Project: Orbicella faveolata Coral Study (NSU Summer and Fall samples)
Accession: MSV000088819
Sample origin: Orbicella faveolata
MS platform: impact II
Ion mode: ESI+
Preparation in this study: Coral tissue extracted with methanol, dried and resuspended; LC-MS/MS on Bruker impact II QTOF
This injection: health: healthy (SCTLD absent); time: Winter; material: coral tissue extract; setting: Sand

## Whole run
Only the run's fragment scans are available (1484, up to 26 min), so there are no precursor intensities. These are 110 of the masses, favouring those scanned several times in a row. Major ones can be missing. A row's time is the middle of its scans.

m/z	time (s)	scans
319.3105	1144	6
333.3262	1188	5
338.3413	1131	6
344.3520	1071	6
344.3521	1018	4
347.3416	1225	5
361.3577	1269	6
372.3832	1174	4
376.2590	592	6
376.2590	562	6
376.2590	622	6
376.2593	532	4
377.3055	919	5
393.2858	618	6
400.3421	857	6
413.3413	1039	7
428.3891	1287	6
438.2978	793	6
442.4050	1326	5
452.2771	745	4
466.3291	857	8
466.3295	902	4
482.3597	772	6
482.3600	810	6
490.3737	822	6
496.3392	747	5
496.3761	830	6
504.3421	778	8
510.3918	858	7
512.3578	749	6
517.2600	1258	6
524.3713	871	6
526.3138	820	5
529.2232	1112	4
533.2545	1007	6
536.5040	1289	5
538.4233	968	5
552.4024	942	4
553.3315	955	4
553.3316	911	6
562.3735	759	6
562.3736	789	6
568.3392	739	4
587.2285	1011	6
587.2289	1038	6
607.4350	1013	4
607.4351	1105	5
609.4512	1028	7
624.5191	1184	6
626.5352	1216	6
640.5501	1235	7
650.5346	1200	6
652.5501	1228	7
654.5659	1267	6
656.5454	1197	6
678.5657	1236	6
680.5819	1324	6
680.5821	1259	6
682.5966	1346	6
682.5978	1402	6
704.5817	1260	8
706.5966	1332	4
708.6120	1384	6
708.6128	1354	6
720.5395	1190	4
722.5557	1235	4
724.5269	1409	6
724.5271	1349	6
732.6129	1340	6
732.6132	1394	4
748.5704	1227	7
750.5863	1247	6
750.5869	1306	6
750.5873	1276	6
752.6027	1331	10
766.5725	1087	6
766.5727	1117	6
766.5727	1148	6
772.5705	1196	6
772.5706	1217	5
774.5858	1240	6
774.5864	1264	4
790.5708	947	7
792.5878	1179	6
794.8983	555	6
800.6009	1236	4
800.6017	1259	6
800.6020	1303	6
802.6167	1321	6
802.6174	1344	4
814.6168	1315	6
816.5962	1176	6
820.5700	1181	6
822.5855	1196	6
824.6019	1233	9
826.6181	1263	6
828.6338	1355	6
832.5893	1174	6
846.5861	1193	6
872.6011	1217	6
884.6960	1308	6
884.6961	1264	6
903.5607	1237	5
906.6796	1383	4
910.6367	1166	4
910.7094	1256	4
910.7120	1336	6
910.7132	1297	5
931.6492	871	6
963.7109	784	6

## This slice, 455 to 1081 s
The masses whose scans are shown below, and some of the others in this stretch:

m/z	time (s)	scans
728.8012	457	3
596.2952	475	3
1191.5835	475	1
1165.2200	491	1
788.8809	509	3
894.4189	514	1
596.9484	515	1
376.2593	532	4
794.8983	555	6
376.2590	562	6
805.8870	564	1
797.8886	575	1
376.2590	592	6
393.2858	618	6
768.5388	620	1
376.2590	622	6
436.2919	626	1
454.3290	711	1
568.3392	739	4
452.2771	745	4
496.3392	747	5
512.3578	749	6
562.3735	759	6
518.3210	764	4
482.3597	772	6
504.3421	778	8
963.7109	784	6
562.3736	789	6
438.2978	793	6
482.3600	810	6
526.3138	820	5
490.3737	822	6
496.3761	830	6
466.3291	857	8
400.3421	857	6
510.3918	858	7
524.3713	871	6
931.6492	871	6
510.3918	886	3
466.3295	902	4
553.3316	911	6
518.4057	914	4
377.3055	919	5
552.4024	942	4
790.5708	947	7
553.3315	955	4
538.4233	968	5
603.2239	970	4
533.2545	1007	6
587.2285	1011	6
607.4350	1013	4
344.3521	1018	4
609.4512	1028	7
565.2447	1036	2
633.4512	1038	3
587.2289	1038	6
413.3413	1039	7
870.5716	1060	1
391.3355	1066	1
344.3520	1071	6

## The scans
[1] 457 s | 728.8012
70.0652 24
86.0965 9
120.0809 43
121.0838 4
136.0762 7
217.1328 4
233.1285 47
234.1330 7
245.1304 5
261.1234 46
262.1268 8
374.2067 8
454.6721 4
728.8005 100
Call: Fragments with one fitting formula: 136.0762 C8H10NO+, 120.0809 C8H10N+, 86.0965 C5H12N+, 70.0652 C4H8N+.

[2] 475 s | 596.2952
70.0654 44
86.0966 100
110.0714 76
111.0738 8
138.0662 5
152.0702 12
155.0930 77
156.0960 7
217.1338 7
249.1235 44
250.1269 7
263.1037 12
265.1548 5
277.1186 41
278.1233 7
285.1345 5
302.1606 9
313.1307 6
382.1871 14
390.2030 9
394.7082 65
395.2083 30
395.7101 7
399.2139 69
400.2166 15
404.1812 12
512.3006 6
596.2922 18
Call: Fragments with one fitting formula: 155.0930 C6H11N4O+, 138.0662 C6H8N3O+, 110.0714 C5H8N3+, 86.0966 C5H12N+, 70.0654 C4H8N+.

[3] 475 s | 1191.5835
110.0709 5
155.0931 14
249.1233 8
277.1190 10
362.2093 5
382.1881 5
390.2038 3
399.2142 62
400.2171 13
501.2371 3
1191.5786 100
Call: Fragments with one fitting formula: 155.0931 C6H11N4O+, 110.0709 C5H8N3+.

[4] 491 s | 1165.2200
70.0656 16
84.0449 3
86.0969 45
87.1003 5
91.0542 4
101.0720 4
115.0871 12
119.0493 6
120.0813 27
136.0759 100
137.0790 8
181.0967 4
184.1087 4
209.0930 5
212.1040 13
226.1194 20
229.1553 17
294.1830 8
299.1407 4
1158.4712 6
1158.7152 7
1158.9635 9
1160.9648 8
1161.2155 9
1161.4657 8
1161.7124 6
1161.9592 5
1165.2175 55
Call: Fragments with one fitting formula: 136.0759 C8H10NO+, 120.0813 C8H10N+, 115.0871 C5H11N2O+, 86.0969 C5H12N+, 70.0656 C4H8N+.

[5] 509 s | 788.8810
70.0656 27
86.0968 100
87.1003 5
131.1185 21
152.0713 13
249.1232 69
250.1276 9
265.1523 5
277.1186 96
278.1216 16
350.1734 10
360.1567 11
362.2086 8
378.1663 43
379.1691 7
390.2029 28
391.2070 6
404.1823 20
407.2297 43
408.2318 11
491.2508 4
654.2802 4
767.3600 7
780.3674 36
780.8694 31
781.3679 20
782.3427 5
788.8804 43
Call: Fragments with one fitting formula: 152.0713 C8H10NO2+, 131.1185 C6H15N2O+, 86.0968 C5H12N+, 70.0656 C4H8N+.

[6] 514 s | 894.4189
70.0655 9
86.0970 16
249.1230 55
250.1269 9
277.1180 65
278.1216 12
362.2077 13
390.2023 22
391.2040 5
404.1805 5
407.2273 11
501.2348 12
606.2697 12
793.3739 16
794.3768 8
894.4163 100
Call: Fragments with one fitting formula: 86.0970 C5H12N+, 70.0655 C4H8N+.

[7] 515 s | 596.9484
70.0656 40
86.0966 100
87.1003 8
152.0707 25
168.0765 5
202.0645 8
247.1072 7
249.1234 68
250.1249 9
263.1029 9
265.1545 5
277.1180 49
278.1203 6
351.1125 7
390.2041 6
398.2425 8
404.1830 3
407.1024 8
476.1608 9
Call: Fragments with one fitting formula: 168.0765 C7H10N3O2+, 86.0966 C5H12N+, 70.0656 C4H8N+.

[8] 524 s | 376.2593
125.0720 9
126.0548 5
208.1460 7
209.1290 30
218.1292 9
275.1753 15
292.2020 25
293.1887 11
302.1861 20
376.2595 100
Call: Likely CC(C)(C)C(=O)Nc1cc(NC(=O)C(C)(C)C)cc(NC(=O)C(C)(C)C)c1 (C21H33N3O3, [M+H]+). Confidence 0.70. Class: Benzene and substituted derivatives.
Possible structures for C21H33N3O3 [M+H]+ (probability):
- 0.70 CC(C)(C)C(=O)Nc1cc(NC(=O)C(C)(C)C)cc(NC(=O)C(C)(C)C)c1
- 0.30 none of these
Peak formulas, by exact mass:
- 125.0720: C6H9N2O+
- 126.0548: C6H8NO2+
- 208.1460: C13H20O2+•
- 209.1290: C11H17N2O2+
- 218.1292: C12H16N3O+
- 275.1753: C16H23N2O2+ (*c1cc(NC(=O)C(C)(C)C)cc(NC(=O)C(C)(C)C)c1)
- 292.2020: C16H26N3O2+ (*Nc1cc(NC(=O)C(C)(C)C)cc(NC(=O)C(C)(C)C)c1)
- 293.1887: C19H23N3+•
- 302.1861: C17H24N3O2+ (C4H10O lost)
- 376.2595: C21H34N3O3+ (precursor)

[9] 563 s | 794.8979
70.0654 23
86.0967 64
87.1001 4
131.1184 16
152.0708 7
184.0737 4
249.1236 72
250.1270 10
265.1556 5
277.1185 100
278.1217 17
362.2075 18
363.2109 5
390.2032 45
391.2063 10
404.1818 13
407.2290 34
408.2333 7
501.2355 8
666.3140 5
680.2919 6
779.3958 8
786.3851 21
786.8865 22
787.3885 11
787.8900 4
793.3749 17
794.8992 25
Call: Fragments with one fitting formula: 152.0708 C8H10NO2+, 131.1184 C6H15N2O+, 86.0967 C5H12N+, 70.0654 C4H8N+.

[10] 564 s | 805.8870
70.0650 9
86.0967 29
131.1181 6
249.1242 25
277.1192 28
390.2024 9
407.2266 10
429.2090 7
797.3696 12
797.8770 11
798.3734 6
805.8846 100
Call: Fragments with one fitting formula: 131.1181 C6H15N2O+, 86.0967 C5H12N+, 70.0650 C4H8N+.

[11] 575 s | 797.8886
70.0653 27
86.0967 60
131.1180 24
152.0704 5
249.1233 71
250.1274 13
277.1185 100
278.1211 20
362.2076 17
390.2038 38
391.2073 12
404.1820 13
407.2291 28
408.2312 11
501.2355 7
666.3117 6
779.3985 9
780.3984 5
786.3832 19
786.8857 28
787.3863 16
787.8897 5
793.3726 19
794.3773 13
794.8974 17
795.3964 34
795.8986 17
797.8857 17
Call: Fragments with one fitting formula: 86.0967 C5H12N+, 70.0653 C4H8N+.

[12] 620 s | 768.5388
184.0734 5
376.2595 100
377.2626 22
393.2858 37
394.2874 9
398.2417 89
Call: Ion formula probably C42H70N7O6+. This ion alone may not settle the call. Confidence 0.72.
Peak formulas, by exact mass:
- 376.2595: C21H34N3O3+
- 393.2858: C21H37N4O3+
- 398.2417: C18H32N5O5+

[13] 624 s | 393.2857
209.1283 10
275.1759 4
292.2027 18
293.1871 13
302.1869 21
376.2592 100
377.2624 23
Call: Tentatively CC(C)(C)C(=O)Nc1cc(NC(=O)C(C)(C)C)cc(NC(=O)C(C)(C)C)c1 (C21H33N3O3, [M+NH4]+). Confidence 0.67. Class: Benzene and substituted derivatives.
Possible structures for C21H33N3O3 [M+NH4]+ (probability):
- 0.67 CC(C)(C)C(=O)Nc1cc(NC(=O)C(C)(C)C)cc(NC(=O)C(C)(C)C)c1
- 0.05 N-[3,5-bis(2-methylbutanoylamino)phenyl]-2-methylbutanamide, CCC(C)C(=O)Nc1cc(NC(=O)C(C)CC)cc(NC(=O)C(C)CC)c1
- 0.28 none of these
Peak formulas, by exact mass:
- 209.1283: C11H17N2O2+
- 292.2027: C16H26N3O2+
- 293.1871: C16H25N2O3+
- 302.1869: C19H26O3+•
- 376.2592: C21H34N3O3+ (NH3 lost)

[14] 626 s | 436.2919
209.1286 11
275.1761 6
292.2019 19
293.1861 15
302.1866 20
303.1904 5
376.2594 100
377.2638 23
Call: No annotation.

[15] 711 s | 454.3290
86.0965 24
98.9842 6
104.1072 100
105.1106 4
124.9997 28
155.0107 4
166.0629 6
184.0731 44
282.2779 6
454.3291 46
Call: Likely the lipid LPC O-14:0 (C22H48NO6P, [M+H]+). Confidence 0.79.
Peak formulas, by exact mass:
- 86.0965: C5H12N+
- 98.9842: H4O4P+
- 104.1072: C5H14NO+
- 124.9997: C2H6O4P+
- 155.0107: C3H8O5P+
- 166.0629: C5H13NO3P+
- 454.3291: C22H49NO6P+ (precursor)

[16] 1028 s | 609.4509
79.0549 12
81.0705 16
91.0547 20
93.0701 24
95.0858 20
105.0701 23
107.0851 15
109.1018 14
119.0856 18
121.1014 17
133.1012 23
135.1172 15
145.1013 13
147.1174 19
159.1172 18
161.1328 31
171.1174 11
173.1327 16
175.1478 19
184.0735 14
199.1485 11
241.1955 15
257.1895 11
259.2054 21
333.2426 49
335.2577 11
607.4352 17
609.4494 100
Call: Ion formula probably C39H61O5+.
Peak formulas, by exact mass:
- 79.0549: C6H7+
- 81.0705: C6H9+
- 91.0547: C7H7+
- 93.0701: C7H9+
- 95.0858: C7H11+
- 105.0701: C8H9+
- 107.0851: C8H11+
- 109.1018: C8H13+
- 119.0856: C9H11+
- 121.1014: C9H13+
- 133.1012: C10H13+
- 135.1172: C10H15+
- 145.1013: C11H13+
- 147.1174: C11H15+
- 159.1172: C12H15+
- 161.1328: C12H17+
- 171.1174: C13H15+
- 173.1327: C13H17+
- 175.1478: C13H19+
- 199.1485: C15H19+
- 241.1955: C18H25+
- 257.1895: C18H25O+
- 259.2054: C18H27O+
- 333.2426: C21H33O3+
- 335.2577: C21H35O3+
- 609.4494: C39H61O5+ (precursor)

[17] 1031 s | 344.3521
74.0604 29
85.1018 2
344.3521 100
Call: Likely formula C21H45NO2 ([M+H]+, ion C21H46NO2+). Confidence 0.99.
Possible structures for C21H45NO2 [M+H]+ (probability):
- 0.11 1-amino-3-octadecoxypropan-2-ol, CCCCCCCCCCCCCCCCCCOCC(O)CN
- 0.04 2-amino-3-octadecoxypropan-1-ol, CCCCCCCCCCCCCCCCCCOCC(N)CO
- 0.85 none of these
Peak formulas, by exact mass:
- 74.0604: C3H8NO+
- 85.1018: C6H13+
- 344.3521: C21H46NO2+ (precursor)

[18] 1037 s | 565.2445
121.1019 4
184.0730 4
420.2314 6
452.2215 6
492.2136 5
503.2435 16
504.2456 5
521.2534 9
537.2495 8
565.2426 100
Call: Candidate ion formulas, none certain: C32H37O9+ 0.23. Neutral losses: CO to 537.2495. Fragments with one fitting formula: 121.1019 C9H13+.

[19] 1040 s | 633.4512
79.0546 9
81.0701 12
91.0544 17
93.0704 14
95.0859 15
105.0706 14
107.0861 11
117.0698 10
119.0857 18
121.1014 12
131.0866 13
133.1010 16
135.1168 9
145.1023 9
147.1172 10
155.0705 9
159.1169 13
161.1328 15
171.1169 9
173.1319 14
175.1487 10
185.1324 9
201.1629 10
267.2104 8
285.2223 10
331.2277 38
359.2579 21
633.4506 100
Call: Ion formula probably C41H61O5+.
Peak formulas, by exact mass:
- 79.0546: C6H7+
- 81.0701: C6H9+
- 91.0544: C7H7+
- 93.0704: C7H9+
- 95.0859: C7H11+
- 105.0706: C8H9+
- 107.0861: C8H11+
- 117.0698: C9H9+
- 119.0857: C9H11+
- 121.1014: C9H13+
- 131.0866: C10H11+
- 133.1010: C10H13+
- 135.1168: C10H15+
- 145.1023: C11H13+
- 147.1172: C11H15+
- 155.0705: C8H11O3+
- 159.1169: C12H15+
- 161.1328: C12H17+
- 171.1169: C13H15+
- 173.1319: C13H17+
- 175.1487: C13H19+
- 185.1324: C14H17+
- 267.2104: C20H27+
- 285.2223: C20H29O+
- 331.2277: C21H31O3+
- 359.2579: C23H35O3+
- 633.4506: C41H61O5+ (precursor)

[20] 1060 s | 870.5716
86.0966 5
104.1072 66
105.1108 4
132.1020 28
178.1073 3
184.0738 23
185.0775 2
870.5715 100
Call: Fragments with one fitting formula: 104.1072 C5H14NO+, 86.0966 C5H12N+.

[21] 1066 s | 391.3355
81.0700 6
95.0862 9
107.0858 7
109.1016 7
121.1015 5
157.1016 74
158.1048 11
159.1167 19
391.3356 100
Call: Ion formula probably C29H43+. This ion alone may not settle the call. Confidence 0.74.
Peak formulas, by exact mass:
- 81.0700: C6H9+
- 95.0862: C7H11+
- 107.0858: C8H11+
- 109.1016: C8H13+
- 121.1015: C9H13+
- 157.1016: C12H13+
- 159.1167: C12H15+
- 391.3356: C29H43+ (precursor)

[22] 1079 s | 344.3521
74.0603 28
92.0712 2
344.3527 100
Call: Likely formula C21H45NO2 ([M+H]+, ion C21H46NO2+). Confidence 0.99.
Possible structures for C21H45NO2 [M+H]+ (probability):
- 0.11 1-amino-3-octadecoxypropan-2-ol, CCCCCCCCCCCCCCCCCCOCC(O)CN
- 0.04 2-amino-3-octadecoxypropan-1-ol, CCCCCCCCCCCCCCCCCCOCC(N)CO
- 0.85 none of these
Peak formulas, by exact mass:
- 74.0603: C3H8NO+
- 92.0712: C3H10NO2+
- 344.3527: C21H46NO2+ (precursor)

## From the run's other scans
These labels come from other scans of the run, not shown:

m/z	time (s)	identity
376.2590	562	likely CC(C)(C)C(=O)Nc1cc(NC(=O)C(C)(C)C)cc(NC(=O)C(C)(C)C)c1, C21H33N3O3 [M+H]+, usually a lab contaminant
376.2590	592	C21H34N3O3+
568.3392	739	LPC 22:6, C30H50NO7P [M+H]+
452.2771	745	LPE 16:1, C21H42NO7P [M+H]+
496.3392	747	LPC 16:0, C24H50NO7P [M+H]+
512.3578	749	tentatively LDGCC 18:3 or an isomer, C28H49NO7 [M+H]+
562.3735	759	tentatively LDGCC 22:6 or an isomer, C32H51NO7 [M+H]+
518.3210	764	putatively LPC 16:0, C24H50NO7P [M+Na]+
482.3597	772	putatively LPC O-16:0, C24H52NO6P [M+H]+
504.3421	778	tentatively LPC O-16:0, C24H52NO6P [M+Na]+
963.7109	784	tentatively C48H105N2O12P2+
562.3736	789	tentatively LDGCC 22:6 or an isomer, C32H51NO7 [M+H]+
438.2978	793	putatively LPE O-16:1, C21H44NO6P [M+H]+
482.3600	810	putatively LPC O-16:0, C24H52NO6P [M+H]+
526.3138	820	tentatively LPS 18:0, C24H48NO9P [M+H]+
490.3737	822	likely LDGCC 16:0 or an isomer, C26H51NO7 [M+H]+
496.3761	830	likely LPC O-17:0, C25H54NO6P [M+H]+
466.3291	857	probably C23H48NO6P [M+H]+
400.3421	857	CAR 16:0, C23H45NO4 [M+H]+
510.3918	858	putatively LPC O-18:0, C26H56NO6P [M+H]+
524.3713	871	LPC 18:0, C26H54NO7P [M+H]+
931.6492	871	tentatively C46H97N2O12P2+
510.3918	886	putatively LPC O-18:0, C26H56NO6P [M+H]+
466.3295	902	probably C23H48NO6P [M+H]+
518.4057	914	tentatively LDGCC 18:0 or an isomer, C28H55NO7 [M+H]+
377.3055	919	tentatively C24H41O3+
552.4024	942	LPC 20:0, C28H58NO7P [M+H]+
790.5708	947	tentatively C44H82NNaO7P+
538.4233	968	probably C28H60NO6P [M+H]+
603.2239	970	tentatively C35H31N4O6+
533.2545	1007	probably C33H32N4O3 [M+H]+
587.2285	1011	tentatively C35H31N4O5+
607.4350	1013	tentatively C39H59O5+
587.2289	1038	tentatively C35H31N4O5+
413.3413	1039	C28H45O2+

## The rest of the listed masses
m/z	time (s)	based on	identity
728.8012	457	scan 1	unknown
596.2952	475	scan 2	unknown
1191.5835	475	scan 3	unknown
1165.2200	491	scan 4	unknown
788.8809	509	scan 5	unknown
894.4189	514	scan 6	unknown
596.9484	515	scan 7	unknown
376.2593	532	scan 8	likely CC(C)(C)C(=O)Nc1cc(NC(=O)C(C)(C)C)cc(NC(=O)C(C)(C)C)c1, C21H33N3O3 [M+H]+, usually a lab contaminant
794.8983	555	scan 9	unknown
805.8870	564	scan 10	unknown
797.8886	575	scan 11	unknown
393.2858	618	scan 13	tentatively CC(C)(C)C(=O)Nc1cc(NC(=O)C(C)(C)C)cc(NC(=O)C(C)(C)C)c1, C21H33N3O3 [M+NH4]+, usually a lab contaminant
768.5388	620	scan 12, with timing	probably [2M+NH4]+ of the molecule that gives 393.2858 (C21H33N3O3), usually a lab contaminant
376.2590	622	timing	probably [M+H]+ of the molecule that gives 393.2858 (C21H33N3O3), usually a lab contaminant
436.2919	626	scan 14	unknown
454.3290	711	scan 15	likely LPC O-14:0, C22H48NO6P [M+H]+
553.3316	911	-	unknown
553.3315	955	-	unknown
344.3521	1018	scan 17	probably C21H45NO2 [M+H]+
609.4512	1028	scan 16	tentatively C39H61O5+
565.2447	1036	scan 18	unknown
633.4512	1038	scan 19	tentatively C41H61O5+
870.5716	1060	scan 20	unknown
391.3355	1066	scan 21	tentatively C29H43+
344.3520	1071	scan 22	probably C21H45NO2 [M+H]+

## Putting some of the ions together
- At 618 s, 3 masses probably come from one molecule, tentatively CC(C)(C)C(=O)Nc1cc(NC(=O)C(C)(C)C)cc(NC(=O)C(C)(C)C)c1 (C21H33N3O3), usually a lab contaminant: 393.2858 [M+NH4]+, 376.2590 [M+H]+ and 768.5388 [2M+NH4]+.